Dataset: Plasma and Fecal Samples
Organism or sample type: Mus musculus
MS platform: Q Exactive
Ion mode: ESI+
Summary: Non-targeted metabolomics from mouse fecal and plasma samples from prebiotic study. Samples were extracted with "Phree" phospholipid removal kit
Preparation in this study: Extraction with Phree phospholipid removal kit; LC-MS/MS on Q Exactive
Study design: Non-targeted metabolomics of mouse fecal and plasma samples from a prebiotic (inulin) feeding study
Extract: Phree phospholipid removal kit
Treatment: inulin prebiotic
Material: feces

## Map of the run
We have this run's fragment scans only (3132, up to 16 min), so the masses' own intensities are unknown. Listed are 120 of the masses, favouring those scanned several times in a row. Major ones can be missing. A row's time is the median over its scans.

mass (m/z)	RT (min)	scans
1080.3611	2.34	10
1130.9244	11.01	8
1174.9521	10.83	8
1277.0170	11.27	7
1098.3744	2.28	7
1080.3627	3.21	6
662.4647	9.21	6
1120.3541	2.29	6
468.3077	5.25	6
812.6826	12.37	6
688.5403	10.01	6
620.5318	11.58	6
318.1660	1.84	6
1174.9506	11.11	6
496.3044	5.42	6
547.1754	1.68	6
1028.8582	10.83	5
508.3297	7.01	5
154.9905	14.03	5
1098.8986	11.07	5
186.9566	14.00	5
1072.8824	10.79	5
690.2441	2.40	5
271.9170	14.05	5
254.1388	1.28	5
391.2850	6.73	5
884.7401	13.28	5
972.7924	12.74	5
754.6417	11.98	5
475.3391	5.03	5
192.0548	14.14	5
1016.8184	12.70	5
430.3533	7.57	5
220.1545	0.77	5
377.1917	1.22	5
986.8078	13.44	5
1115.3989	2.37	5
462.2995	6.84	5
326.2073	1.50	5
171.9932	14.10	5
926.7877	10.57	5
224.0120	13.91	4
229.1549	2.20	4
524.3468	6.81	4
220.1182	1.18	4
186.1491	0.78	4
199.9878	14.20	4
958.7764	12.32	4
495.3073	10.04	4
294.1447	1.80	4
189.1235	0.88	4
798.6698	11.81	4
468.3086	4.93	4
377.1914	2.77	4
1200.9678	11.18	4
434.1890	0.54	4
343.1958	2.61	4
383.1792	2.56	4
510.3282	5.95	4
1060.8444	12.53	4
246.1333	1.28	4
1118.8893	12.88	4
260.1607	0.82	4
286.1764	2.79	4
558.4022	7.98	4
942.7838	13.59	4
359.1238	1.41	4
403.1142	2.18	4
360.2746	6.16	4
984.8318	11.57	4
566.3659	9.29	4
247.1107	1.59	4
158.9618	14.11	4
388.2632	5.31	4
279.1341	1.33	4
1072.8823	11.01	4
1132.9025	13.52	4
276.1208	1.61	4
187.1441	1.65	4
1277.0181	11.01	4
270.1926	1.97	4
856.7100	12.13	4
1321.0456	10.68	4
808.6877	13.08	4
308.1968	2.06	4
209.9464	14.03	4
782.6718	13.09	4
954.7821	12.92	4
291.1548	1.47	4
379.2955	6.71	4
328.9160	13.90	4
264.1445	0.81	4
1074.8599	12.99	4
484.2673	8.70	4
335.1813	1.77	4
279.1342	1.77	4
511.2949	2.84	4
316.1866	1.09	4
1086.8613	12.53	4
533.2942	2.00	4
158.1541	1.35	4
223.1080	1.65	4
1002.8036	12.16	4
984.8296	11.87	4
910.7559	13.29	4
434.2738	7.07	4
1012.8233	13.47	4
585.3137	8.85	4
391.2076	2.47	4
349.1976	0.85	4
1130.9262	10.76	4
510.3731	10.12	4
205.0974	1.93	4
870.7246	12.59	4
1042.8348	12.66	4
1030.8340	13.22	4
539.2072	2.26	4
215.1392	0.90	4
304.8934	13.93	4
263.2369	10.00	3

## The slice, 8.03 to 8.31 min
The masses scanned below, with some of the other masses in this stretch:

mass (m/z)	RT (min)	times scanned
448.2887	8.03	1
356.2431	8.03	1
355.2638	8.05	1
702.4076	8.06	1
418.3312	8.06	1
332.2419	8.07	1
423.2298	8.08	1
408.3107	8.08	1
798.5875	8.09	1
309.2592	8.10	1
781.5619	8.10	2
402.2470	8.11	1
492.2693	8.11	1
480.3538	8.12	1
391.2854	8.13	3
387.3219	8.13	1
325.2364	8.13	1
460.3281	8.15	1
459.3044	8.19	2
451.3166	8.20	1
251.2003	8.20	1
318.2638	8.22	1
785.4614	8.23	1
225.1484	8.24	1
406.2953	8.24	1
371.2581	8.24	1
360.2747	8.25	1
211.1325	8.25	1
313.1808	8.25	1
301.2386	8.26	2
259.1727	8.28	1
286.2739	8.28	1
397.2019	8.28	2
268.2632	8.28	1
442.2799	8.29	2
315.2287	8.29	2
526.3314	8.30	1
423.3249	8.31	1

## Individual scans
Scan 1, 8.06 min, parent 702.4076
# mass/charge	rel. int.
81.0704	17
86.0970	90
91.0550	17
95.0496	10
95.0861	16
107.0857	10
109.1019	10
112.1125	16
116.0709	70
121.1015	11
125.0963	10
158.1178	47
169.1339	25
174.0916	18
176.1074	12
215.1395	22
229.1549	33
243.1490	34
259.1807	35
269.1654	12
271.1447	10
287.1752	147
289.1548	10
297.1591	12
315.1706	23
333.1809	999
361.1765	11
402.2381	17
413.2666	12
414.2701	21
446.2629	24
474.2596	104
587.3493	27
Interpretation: Likely formula C36H55N5O9 ([M+H]+, ion C36H56N5O9+). This scan alone may not settle the call. Confidence 0.70.
Peak formulas, by exact mass: 474.2596 C25H36N3O6+; 333.1809 C18H25N2O4+; 287.1752 C17H23N2O2+; 158.1178 C8H16NO2+; 116.0709 C5H10NO2+; 86.0970 C5H12N+

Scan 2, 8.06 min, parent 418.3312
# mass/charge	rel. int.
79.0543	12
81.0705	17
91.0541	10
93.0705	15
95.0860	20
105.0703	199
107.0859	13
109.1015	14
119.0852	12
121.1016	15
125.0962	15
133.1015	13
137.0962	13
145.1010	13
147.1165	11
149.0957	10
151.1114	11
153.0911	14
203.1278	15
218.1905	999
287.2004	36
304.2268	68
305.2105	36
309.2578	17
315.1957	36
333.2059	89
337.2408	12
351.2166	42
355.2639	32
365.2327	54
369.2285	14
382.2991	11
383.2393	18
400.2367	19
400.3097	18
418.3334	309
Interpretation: The ion is C26H44NO3+. Confidence 0.98.
Peak formulas, by exact mass: 418.3334 C26H44NO3+ (precursor); 304.2268 C19H30NO2+; 218.1905 C15H24N+; 105.0703 C8H9+

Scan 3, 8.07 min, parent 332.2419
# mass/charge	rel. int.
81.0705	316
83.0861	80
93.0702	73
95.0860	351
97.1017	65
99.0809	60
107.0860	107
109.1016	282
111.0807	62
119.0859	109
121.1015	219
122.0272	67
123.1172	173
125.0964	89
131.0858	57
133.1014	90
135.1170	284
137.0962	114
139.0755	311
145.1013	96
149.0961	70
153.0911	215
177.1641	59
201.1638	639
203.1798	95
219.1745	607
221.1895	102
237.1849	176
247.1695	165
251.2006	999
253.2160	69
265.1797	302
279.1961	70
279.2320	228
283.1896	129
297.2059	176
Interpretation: Likely formula C17H30O5 ([M+NH4]+, ion C17H34NO5+). Confidence 0.98.
Peak formulas, by exact mass: 297.2059 C17H29O4+ (H2O + NH3 lost); 279.1961 C17H27O3+ (2 H2O + NH3 lost); 265.1797 C16H25O3+; 253.2160 C16H29O2+ (CH5NO3 lost); 251.2006 C16H27O2+; 247.1695 C16H23O2+; 237.1849 C15H25O2+; 221.1895 C15H25O+; 219.1745 C15H23O+; 203.1798 C15H23+; 201.1638 C15H21+; 177.1641 C13H21+; 153.0911 C9H13O2+; 149.0961 C10H13O+; 145.1013 C11H13+; 139.0755 C8H11O2+; 137.0962 C9H13O+; 135.1170 C10H15+; 133.1014 C10H13+; 131.0858 C10H11+; 125.0964 C8H13O+; 123.1172 C9H15+; 121.1015 C9H13+; 119.0859 C9H11+; 111.0807 C7H11O+; 109.1016 C8H13+; 107.0860 C8H11+; 99.0809 C6H11O+; 97.1017 C7H13+; 95.0860 C7H11+; 93.0702 C7H9+; 83.0861 C6H11+; 81.0705 C6H9+

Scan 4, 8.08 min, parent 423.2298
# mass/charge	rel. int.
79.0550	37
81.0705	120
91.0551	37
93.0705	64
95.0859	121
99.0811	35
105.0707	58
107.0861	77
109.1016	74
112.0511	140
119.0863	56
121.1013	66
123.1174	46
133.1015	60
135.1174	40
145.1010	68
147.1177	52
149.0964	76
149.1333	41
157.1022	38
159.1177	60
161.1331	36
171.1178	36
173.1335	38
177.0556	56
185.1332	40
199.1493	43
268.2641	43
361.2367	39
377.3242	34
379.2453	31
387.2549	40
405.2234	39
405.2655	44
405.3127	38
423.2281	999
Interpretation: Mass differences fit HCl to 387.2549. Fragments with one fitting formula: 173.1335 C13H17+, 171.1178 C13H15+, 161.1331 C12H17+, 159.1177 C12H15+, 149.1333 C11H17+, 149.0964 C10H13O+, 147.1177 C11H15+, 145.1010 C11H13+, 135.1174 C10H15+, 133.1015 C10H13+, 123.1174 C9H15+, 121.1013 C9H13+, 119.0863 C9H11+, 109.1016 C8H13+, 107.0861 C8H11+, 105.0707 C8H9+, 99.0811 C6H11O+, 95.0859 C7H11+, 93.0705 C7H9+, 91.0551 C7H7+, 81.0705 C6H9+, 79.0550 C6H7+. Commonly read as 91.0551 (benzyl or tropylium), though other structures fit. Formula: undetermined. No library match.

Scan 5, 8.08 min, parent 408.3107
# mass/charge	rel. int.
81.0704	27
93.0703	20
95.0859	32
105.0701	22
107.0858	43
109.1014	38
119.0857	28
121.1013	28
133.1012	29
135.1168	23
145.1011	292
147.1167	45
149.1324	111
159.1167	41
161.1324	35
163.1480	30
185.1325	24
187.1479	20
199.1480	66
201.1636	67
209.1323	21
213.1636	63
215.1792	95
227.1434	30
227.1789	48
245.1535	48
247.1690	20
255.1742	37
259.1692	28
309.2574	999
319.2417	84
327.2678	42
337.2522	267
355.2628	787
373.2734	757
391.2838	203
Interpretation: C24H38O4, [M+NH4]+: 12-Ketolithocholic acid or an isomer (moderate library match). CC(CCC(=O)O)C1CCC2C3CCC4CC(O)CCC4(C)C3CC(=O)C12C.
Peak formulas, by exact mass: 391.2838 C24H39O4+ (NH3 lost); 373.2734 C24H37O3+ (H2O + NH3 lost); 355.2628 C24H35O2+ (2 H2O + NH3 lost); 337.2522 C24H33O+; 309.2574 C23H33+; 109.1014 C8H13+; 107.0858 C8H11+

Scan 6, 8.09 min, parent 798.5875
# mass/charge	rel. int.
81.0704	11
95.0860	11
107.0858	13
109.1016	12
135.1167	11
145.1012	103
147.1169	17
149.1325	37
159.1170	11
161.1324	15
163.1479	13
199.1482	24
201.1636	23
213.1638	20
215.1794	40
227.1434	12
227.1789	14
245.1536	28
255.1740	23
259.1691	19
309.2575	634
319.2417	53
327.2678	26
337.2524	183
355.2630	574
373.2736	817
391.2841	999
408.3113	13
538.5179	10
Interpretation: Appears at about the same time as scan 5, and together they fit one molecule, C24H38O4, as [M+NH4]+ there and [2M+NH4]+ here. [2M+NH4]+ of C24H38O4; probably 12-Ketolithocholic acid, CC(CCC(=O)O)C1CCC2C3CCC4CC(O)CCC4(C)C3CC(=O)C12C or a near isomer. Confidence 0.77. Class: Steroids and steroid derivatives. This ion alone may not settle the call.
Peak formulas, by exact mass: 391.2841 C24H39O4+; 373.2736 C24H37O3+; 355.2630 C24H35O2+; 337.2524 C24H33O+; 319.2417 C24H31+; 309.2575 C23H33+; 145.1012 C11H13+

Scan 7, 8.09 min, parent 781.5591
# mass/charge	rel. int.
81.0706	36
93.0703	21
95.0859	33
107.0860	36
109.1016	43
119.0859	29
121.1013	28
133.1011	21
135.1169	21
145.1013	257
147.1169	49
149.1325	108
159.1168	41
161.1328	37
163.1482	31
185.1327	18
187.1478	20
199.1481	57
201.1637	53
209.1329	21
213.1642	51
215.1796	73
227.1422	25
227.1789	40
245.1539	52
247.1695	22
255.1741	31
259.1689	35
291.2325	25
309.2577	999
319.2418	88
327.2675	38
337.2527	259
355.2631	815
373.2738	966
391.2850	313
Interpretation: Elutes with scan 6, and together they fit one molecule, C24H38O4, as [2M+NH4]+ there and [2M+H]+ here. So this ion is probably C48H77O8+.
Peak formulas, by exact mass: 391.2850 C24H39O4+; 373.2738 C24H37O3+; 355.2631 C24H35O2+; 337.2527 C24H33O+; 319.2418 C24H31+; 309.2577 C23H33+; 245.1539 C16H21O2+; 227.1789 C17H23+; 215.1796 C16H23+; 213.1642 C16H21+; 201.1637 C15H21+; 199.1481 C15H19+; 159.1168 C12H15+; 149.1325 C11H17+; 147.1169 C11H15+; 145.1013 C11H13+; 109.1016 C8H13+

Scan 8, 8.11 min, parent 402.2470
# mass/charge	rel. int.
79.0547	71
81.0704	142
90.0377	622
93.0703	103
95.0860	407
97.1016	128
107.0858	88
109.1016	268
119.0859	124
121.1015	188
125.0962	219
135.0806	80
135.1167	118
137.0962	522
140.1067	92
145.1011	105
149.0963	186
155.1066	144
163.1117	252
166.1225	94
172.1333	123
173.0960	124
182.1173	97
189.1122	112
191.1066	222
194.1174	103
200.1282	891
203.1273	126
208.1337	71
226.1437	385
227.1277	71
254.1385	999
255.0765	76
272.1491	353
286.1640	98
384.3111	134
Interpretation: Fragments with one fitting formula: 172.1333 C9H18NO2+, 155.1066 C9H15O2+, 149.0963 C10H13O+, 145.1011 C11H13+, 137.0962 C9H13O+, 135.1167 C10H15+, 135.0806 C9H11O+, 125.0962 C8H13O+, 121.1015 C9H13+, 119.0859 C9H11+, 109.1016 C8H13+, 107.0858 C8H11+, 97.1016 C7H13+, 95.0860 C7H11+, 93.0703 C7H9+, 81.0704 C6H9+, 79.0547 C6H7+. Formula: undetermined. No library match.

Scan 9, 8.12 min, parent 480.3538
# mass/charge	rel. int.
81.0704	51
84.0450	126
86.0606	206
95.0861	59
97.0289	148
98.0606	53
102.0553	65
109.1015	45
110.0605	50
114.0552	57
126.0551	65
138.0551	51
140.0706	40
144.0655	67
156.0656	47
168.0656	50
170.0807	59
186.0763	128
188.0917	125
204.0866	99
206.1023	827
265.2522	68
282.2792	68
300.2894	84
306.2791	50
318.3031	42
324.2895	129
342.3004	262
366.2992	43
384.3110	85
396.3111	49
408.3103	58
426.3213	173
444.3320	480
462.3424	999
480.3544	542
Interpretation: Likely formula C24H49NO8 ([M+H]+, ion C24H50NO8+). Confidence 0.98.
Peak formulas, by exact mass: 480.3544 C24H50NO8+ (precursor); 462.3424 C24H48NO7+ (H2O lost); 444.3320 C24H46NO6+ (2 H2O lost); 426.3213 C24H44NO5+ (3 H2O lost); 408.3103 C24H42NO4+; 396.3111 C23H42NO4+; 384.3110 C22H42NO4+; 342.3004 C20H40NO3+; 300.2894 C18H38NO2+; 282.2792 C18H36NO+; 206.1023 C8H16NO5+; 204.0866 C8H14NO5+; 188.0917 C8H14NO4+; 186.0763 C8H12NO4+; 170.0807 C8H12NO3+; 168.0656 C8H10NO3+; 156.0656 C7H10NO3+; 144.0655 C6H10NO3+; 140.0706 C7H10NO2+; 138.0551 C7H8NO2+; 126.0551 C6H8NO2+; 114.0552 C5H8NO2+; 110.0605 C6H8NO+; 109.1015 C8H13+; 102.0553 C4H8NO2+; 98.0606 C5H8NO+; 97.0289 C5H5O2+; 95.0861 C7H11+; 86.0606 C4H8NO+; 84.0450 C4H6NO+; 81.0704 C6H9+

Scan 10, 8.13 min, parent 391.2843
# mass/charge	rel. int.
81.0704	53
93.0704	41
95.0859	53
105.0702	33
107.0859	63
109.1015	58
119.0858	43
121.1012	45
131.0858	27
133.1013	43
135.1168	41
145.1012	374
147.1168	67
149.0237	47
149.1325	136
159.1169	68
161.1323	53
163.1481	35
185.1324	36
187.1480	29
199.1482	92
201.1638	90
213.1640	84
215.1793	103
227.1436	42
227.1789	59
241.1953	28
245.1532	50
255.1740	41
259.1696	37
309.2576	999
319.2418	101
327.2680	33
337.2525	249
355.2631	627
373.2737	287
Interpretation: Comes out with scan 6, and the two masses fit one molecule, C24H38O4, as [2M+NH4]+ there and [M+H]+ here. Putatively 12-Ketolithocholic acid (C24H38O4, [M+H]+): CC(CCC(=O)O)C1CCC2C3CCC4CC(O)CCC4(C)C3CC(=O)C12C. Belongs to Lipids and lipid-like molecules > Steroids and steroid derivatives.
Peak formulas, by exact mass: 373.2737 C24H37O3+ (H2O lost); 355.2631 C24H35O2+ (2 H2O lost); 337.2525 C24H33O+ (3 H2O lost); 327.2680 C23H35O+ (CH2O2 + H2O lost); 319.2418 C24H31+; 309.2576 C23H33+; 259.1696 C17H23O2+; 245.1532 C16H21O2+; 241.1953 C18H25+; 227.1789 C17H23+; 215.1793 C16H23+; 213.1640 C16H21+; 201.1638 C15H21+; 199.1482 C15H19+; 187.1480 C14H19+; 185.1324 C14H17+; 163.1481 C12H19+; 161.1323 C12H17+; 159.1169 C12H15+; 149.1325 C11H17+; 147.1168 C11H15+; 145.1012 C11H13+; 135.1168 C10H15+; 133.1013 C10H13+; 131.0858 C10H11+; 121.1012 C9H13+; 119.0858 C9H11+; 109.1015 C8H13+; 107.0859 C8H11+; 105.0702 C8H9+; 95.0859 C7H11+; 93.0704 C7H9+; 81.0704 C6H9+

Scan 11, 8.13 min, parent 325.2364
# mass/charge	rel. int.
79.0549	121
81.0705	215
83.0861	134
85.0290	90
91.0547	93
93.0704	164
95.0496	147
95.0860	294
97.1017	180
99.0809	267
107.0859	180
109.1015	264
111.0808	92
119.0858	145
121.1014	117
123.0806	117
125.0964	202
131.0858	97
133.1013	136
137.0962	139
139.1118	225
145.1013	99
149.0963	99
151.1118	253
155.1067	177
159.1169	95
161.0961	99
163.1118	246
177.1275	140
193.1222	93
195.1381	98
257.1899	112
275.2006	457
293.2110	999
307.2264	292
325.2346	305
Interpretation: Likely formula C19H32O4 ([M+H]+, ion C19H33O4+). Confidence 0.96. Class: Fatty Acyls.
Peak formulas, by exact mass: 325.2346 C19H33O4+ (precursor); 307.2264 C19H31O3+ (H2O lost); 293.2110 C18H29O3+ (CH4O lost); 275.2006 C18H27O2+; 257.1899 C18H25O+; 195.1381 C12H19O2+; 193.1222 C12H17O2+; 177.1275 C12H17O+; 163.1118 C11H15O+; 161.0961 C11H13O+; 159.1169 C12H15+; 155.1067 C9H15O2+; 151.1118 C10H15O+; 149.0963 C10H13O+; 145.1013 C11H13+; 139.1118 C9H15O+; 137.0962 C9H13O+; 133.1013 C10H13+; 131.0858 C10H11+; 125.0964 C8H13O+; 123.0806 C8H11O+; 121.1014 C9H13+; 119.0858 C9H11+; 111.0808 C7H11O+; 109.1015 C8H13+; 107.0859 C8H11+; 99.0809 C6H11O+; 97.1017 C7H13+; 95.0860 C7H11+; 95.0496 C6H7O+; 93.0704 C7H9+; 91.0547 C7H7+; 85.0290 C4H5O2+; 83.0861 C6H11+; 81.0705 C6H9+; 79.0549 C6H7+

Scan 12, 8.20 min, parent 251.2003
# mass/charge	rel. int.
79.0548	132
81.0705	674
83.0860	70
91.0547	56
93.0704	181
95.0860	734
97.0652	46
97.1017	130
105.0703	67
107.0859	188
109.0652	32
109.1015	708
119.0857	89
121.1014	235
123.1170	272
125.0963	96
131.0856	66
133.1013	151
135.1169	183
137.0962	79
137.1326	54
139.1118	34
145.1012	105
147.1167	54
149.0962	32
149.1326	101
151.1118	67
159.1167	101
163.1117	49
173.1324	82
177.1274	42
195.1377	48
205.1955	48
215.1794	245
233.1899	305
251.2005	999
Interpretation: The ion is C16H27O2+. Confidence 1.00.
Peak formulas, by exact mass: 251.2005 C16H27O2+ (precursor); 233.1899 C16H25O+ (H2O lost); 215.1794 C16H23+ (2 H2O lost); 205.1955 C15H25+ (CH2O2 lost); 195.1377 C12H19O2+ (C4H8 lost); 177.1274 C12H17O+ (C4H10O lost); 173.1324 C13H17+; 163.1117 C11H15O+ (C5H12O lost); 151.1118 C10H15O+; 149.1326 C11H17+; 149.0962 C10H13O+; 147.1167 C11H15+; 139.1118 C9H15O+; 137.1326 C10H17+; 137.0962 C9H13O+; 135.1169 C10H15+; 133.1013 C10H13+; 131.0856 C10H11+; 125.0963 C8H13O+; 123.1170 C9H15+; 121.1014 C9H13+; 119.0857 C9H11+; 109.1015 C8H13+; 109.0652 C7H9O+; 107.0859 C8H11+; 105.0703 C8H9+; 97.1017 C7H13+; 97.0652 C6H9O+; 95.0860 C7H11+; 93.0704 C7H9+; 91.0547 C7H7+; 83.0860 C6H11+; 81.0705 C6H9+; 79.0548 C6H7+

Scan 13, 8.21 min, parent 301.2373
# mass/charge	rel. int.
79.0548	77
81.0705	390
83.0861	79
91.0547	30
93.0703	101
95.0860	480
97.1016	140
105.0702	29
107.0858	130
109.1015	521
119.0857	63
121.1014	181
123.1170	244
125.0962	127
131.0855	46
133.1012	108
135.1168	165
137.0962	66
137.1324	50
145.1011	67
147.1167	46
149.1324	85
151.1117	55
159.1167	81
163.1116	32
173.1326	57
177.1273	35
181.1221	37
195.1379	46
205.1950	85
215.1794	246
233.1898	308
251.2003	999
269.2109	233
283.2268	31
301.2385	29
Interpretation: The ion is C17H33O4+. Confidence 1.00. Class: Fatty Acyls.
Peak formulas, by exact mass: 301.2385 C17H33O4+ (precursor); 269.2109 C16H29O3+ (CH4O lost); 251.2003 C16H27O2+; 233.1898 C16H25O+; 215.1794 C16H23+; 205.1950 C15H25+; 159.1167 C12H15+; 151.1117 C10H15O+; 149.1324 C11H17+; 147.1167 C11H15+; 145.1011 C11H13+; 137.1324 C10H17+; 137.0962 C9H13O+; 135.1168 C10H15+; 133.1012 C10H13+; 131.0855 C10H11+; 125.0962 C8H13O+; 123.1170 C9H15+; 121.1014 C9H13+; 119.0857 C9H11+; 109.1015 C8H13+; 107.0858 C8H11+; 97.1016 C7H13+; 95.0860 C7H11+; 93.0703 C7H9+; 83.0861 C6H11+; 81.0705 C6H9+; 79.0548 C6H7+

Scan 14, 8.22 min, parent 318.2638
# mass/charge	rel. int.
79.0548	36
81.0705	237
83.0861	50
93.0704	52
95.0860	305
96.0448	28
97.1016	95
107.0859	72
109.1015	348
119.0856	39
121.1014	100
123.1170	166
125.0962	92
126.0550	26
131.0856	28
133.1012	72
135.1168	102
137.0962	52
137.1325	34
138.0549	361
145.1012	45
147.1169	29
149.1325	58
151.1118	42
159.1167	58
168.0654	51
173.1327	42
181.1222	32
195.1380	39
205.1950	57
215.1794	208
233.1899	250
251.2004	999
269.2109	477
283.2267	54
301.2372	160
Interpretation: Likely formula C17H32O4 ([M+NH4]+, ion C17H36NO4+). Confidence 0.96. Class: Fatty Acyls.
Ranked candidates for C17H32O4 [M+NH4]+: 35% methyl 16-hydroxy-9-oxohexadecanoate, COC(=O)CCCCCCCC(=O)CCCCCCCO; 4% methyl 16-hydroxy-8-oxohexadecanoate, COC(=O)CCCCCCC(=O)CCCCCCCCO; 4% methyl 8-[3-(6-hydroxyhexyl)oxiran-2-yl]octanoate, COC(=O)CCCCCCCC1OC1CCCCCCO; 57% something else
Peak formulas, by exact mass: 301.2372 C17H33O4+ (NH3 lost); 283.2267 C17H31O3+ (H2O + NH3 lost); 269.2109 C16H29O3+; 251.2004 C16H27O2+; 233.1899 C16H25O+; 215.1794 C16H23+; 205.1950 C15H25+; 173.1327 C13H17+; 159.1167 C12H15+; 151.1118 C10H15O+; 149.1325 C11H17+; 145.1012 C11H13+; 137.0962 C9H13O+; 135.1168 C10H15+; 133.1012 C10H13+; 125.0962 C8H13O+; 123.1170 C9H15+; 121.1014 C9H13+; 109.1015 C8H13+; 107.0859 C8H11+; 97.1016 C7H13+; 95.0860 C7H11+; 93.0704 C7H9+; 83.0861 C6H11+; 81.0705 C6H9+

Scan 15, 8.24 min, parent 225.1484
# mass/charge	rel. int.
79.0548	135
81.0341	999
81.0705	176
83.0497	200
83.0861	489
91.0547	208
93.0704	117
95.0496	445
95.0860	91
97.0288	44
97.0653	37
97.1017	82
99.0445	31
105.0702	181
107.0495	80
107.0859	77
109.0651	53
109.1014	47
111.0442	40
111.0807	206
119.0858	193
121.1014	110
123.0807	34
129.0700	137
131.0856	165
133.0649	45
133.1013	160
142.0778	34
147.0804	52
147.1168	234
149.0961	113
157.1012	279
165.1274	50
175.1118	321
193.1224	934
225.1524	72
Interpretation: Likely formula C13H20O3 ([M+H]+, ion C13H21O3+). Confidence 0.98.
Ranked candidates for C13H20O3 [M+H]+: 35% methyl 8-(furan-2-yl)octanoate, COC(=O)CCCCCCCc1ccco1; 65% something else
Peak formulas, by exact mass: 193.1224 C12H17O2+ (CH4O lost); 175.1118 C12H15O+; 165.1274 C11H17O+ (C2H4O2 lost); 157.1012 C12H13+; 149.0961 C10H13O+ (C3H8O2 lost); 147.1168 C11H15+ (C2H6O3 lost); 147.0804 C10H11O+; 133.1013 C10H13+ (C3H8O3 lost); 131.0856 C10H11+; 129.0700 C10H9+; 121.1014 C9H13+; 119.0858 C9H11+; 111.0807 C7H11O+; 109.1014 C8H13+; 109.0651 C7H9O+; 107.0859 C8H11+; 107.0495 C7H7O+; 105.0702 C8H9+; 97.1017 C7H13+; 97.0288 C5H5O2+; 95.0860 C7H11+; 95.0496 C6H7O+; 93.0704 C7H9+; 91.0547 C7H7+; 83.0861 C6H11+; 83.0497 C5H7O+; 81.0705 C6H9+; 81.0341 C5H5O+; 79.0548 C6H7+

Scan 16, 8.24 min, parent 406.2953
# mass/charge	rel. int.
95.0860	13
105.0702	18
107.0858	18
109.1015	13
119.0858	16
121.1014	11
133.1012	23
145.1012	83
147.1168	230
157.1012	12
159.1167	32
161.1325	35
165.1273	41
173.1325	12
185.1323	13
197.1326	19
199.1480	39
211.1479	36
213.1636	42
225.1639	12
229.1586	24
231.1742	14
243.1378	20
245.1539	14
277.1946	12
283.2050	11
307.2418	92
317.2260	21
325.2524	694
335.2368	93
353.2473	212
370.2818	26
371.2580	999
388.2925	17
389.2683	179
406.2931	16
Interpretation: The ion is C24H40NO4+. Confidence 1.00. Class: Steroids and steroid derivatives.
Peak formulas, by exact mass: 406.2931 C24H40NO4+ (precursor); 389.2683 C24H37O4+ (NH3 lost); 371.2580 C24H35O3+ (H2O + NH3 lost); 353.2473 C24H33O2+ (2 H2O + NH3 lost); 335.2368 C24H31O+; 325.2524 C23H33O+; 307.2418 C23H31+; 213.1636 C16H21+; 165.1273 C11H17O+; 147.1168 C11H15+; 145.1012 C11H13+

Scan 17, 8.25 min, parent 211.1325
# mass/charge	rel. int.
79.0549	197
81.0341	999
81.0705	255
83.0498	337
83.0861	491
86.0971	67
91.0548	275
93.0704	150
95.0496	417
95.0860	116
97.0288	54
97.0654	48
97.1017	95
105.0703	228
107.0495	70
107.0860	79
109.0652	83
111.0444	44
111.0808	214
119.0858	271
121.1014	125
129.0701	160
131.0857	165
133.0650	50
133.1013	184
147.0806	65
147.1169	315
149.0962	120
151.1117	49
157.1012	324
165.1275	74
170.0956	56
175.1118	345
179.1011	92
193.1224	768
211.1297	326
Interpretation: The ion is C12H19O3+. Confidence 1.00.
Peak formulas, by exact mass: 193.1224 C12H17O2+ (H2O lost); 175.1118 C12H15O+ (2 H2O lost); 165.1275 C11H17O+ (CH2O2 lost); 157.1012 C12H13+ (3 H2O lost); 151.1117 C10H15O+ (C2H4O2 lost); 149.0962 C10H13O+ (C2H6O2 lost); 147.1169 C11H15+ (CH2O2 + H2O lost); 147.0806 C10H11O+; 133.1013 C10H13+ (C2H6O3 lost); 133.0650 C9H9O+; 131.0857 C10H11+; 129.0701 C10H9+; 121.1014 C9H13+ (C3H6O3 lost); 119.0858 C9H11+ (C3H8O3 lost); 111.0808 C7H11O+; 111.0444 C6H7O2+; 109.0652 C7H9O+; 107.0860 C8H11+; 107.0495 C7H7O+; 105.0703 C8H9+; 97.1017 C7H13+; 97.0654 C6H9O+; 97.0288 C5H5O2+; 95.0860 C7H11+; 95.0496 C6H7O+; 93.0704 C7H9+; 91.0548 C7H7+; 83.0861 C6H11+; 83.0498 C5H7O+; 81.0705 C6H9+; 81.0341 C5H5O+; 79.0549 C6H7+

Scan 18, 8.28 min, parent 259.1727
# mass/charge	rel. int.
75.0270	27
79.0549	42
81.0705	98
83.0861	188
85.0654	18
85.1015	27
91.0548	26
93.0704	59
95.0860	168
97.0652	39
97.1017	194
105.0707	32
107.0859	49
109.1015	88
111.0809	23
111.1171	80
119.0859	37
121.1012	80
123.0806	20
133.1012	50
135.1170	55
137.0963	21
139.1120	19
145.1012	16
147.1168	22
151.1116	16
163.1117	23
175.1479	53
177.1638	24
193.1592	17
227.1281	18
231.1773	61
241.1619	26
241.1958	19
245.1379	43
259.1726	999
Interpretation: The ion is C14H27O2S+. Confidence 0.97.
Peak formulas, by exact mass: 259.1726 C14H27O2S+ (precursor); 241.1619 C14H25OS+ (H2O lost); 231.1773 C13H27OS+ (CO lost); 193.1592 C13H21O+; 177.1638 C13H21+; 175.1479 C13H19+; 163.1117 C11H15O+; 151.1116 C10H15O+; 147.1168 C11H15+; 145.1012 C11H13+; 139.1120 C9H15O+; 137.0963 C9H13O+; 135.1170 C10H15+; 133.1012 C10H13+; 123.0806 C8H11O+; 121.1012 C9H13+; 119.0859 C9H11+; 111.1171 C8H15+; 111.0809 C7H11O+; 109.1015 C8H13+; 107.0859 C8H11+; 105.0707 C8H9+; 97.1017 C7H13+; 97.0652 C6H9O+; 95.0860 C7H11+; 93.0704 C7H9+; 91.0548 C7H7+; 85.1015 C6H13+; 85.0654 C5H9O+; 83.0861 C6H11+; 81.0705 C6H9+; 79.0549 C6H7+; 75.0270 C3H7S+

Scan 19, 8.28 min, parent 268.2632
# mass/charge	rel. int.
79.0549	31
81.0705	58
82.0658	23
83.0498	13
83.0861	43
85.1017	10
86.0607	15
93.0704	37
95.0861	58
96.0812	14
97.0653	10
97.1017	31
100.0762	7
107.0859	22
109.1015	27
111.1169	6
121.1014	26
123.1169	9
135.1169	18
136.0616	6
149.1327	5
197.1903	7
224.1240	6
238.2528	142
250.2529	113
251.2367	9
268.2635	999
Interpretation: The ion is C17H34NO+. Confidence 1.00.
Peak formulas, by exact mass: 268.2635 C17H34NO+ (precursor); 251.2367 C17H31O+ (NH3 lost); 250.2529 C17H32N+ (H2O lost); 238.2528 C16H32N+ (CH2O lost); 197.1903 C13H25O+ (C4H9N lost); 135.1169 C10H15+; 123.1169 C9H15+; 121.1014 C9H13+; 111.1169 C8H15+; 109.1015 C8H13+; 107.0859 C8H11+; 100.0762 C5H10NO+; 97.1017 C7H13+; 97.0653 C6H9O+; 96.0812 C6H10N+; 95.0861 C7H11+; 93.0704 C7H9+; 86.0607 C4H8NO+; 85.1017 C6H13+; 83.0861 C6H11+; 83.0498 C5H7O+; 82.0658 C5H8N+; 81.0705 C6H9+; 79.0549 C6H7+

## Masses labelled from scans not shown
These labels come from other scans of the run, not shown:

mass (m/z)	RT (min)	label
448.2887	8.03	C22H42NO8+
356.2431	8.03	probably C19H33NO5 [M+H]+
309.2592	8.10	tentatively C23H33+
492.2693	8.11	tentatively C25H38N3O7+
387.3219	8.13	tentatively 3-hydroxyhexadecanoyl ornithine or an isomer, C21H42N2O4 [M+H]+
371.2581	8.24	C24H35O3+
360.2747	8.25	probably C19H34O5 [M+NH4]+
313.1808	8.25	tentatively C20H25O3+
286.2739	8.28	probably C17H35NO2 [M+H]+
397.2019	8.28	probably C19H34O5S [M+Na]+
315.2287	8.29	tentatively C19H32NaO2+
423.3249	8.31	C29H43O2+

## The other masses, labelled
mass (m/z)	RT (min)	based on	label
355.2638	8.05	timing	probably [M+H-2H2O]+ of the molecule that gives 391.2854 (putatively 12-Ketolithocholic acid)
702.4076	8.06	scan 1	probably C36H55N5O9 [M+H]+
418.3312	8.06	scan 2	C26H44NO3+
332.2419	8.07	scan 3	probably C17H30O5 [M+NH4]+
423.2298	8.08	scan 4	no label
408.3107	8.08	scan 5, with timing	probably [M+NH4]+ of the molecule that gives 391.2854 (putatively 12-Ketolithocholic acid)
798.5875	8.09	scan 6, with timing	probably [2M+NH4]+ of the molecule that gives 391.2854 (putatively 12-Ketolithocholic acid)
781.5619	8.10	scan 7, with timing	probably [2M+H]+ of the molecule that gives 391.2854 (putatively 12-Ketolithocholic acid)
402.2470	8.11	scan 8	no label
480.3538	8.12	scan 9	probably C24H49NO8 [M+H]+
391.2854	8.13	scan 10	putatively 12-Ketolithocholic acid, C24H38O4 [M+H]+
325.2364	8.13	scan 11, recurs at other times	probably C19H32O4 [M+H]+ (perhaps background, or a peak's tail)
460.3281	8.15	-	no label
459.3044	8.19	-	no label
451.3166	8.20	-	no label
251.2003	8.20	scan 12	C16H27O2+
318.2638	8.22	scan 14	probably C17H32O4 [M+NH4]+
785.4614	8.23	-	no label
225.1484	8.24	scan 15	probably C13H20O3 [M+H]+
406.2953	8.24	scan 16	C24H40NO4+
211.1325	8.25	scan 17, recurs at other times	C12H19O3+ (perhaps background, or a peak's tail)
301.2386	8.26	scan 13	C17H33O4+
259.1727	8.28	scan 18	C14H27O2S+
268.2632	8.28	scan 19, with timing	probably [M+H-H2O]+ of the molecule that gives 286.2739 (C17H35NO2)
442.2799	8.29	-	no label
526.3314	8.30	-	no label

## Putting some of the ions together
- At 8.13 min, 5 masses probably come from one molecule, putatively 12-Ketolithocholic acid (C24H38O4): 391.2854 [M+H]+, 408.3107 [M+NH4]+, 355.2638 [M+H-2H2O]+, 781.5619 [2M+H]+ and 798.5875 [2M+NH4]+.
- At 8.28 min, 2 masses probably come from one molecule, C17H35NO2: 286.2739 [M+H]+ and 268.2632 [M+H-H2O]+.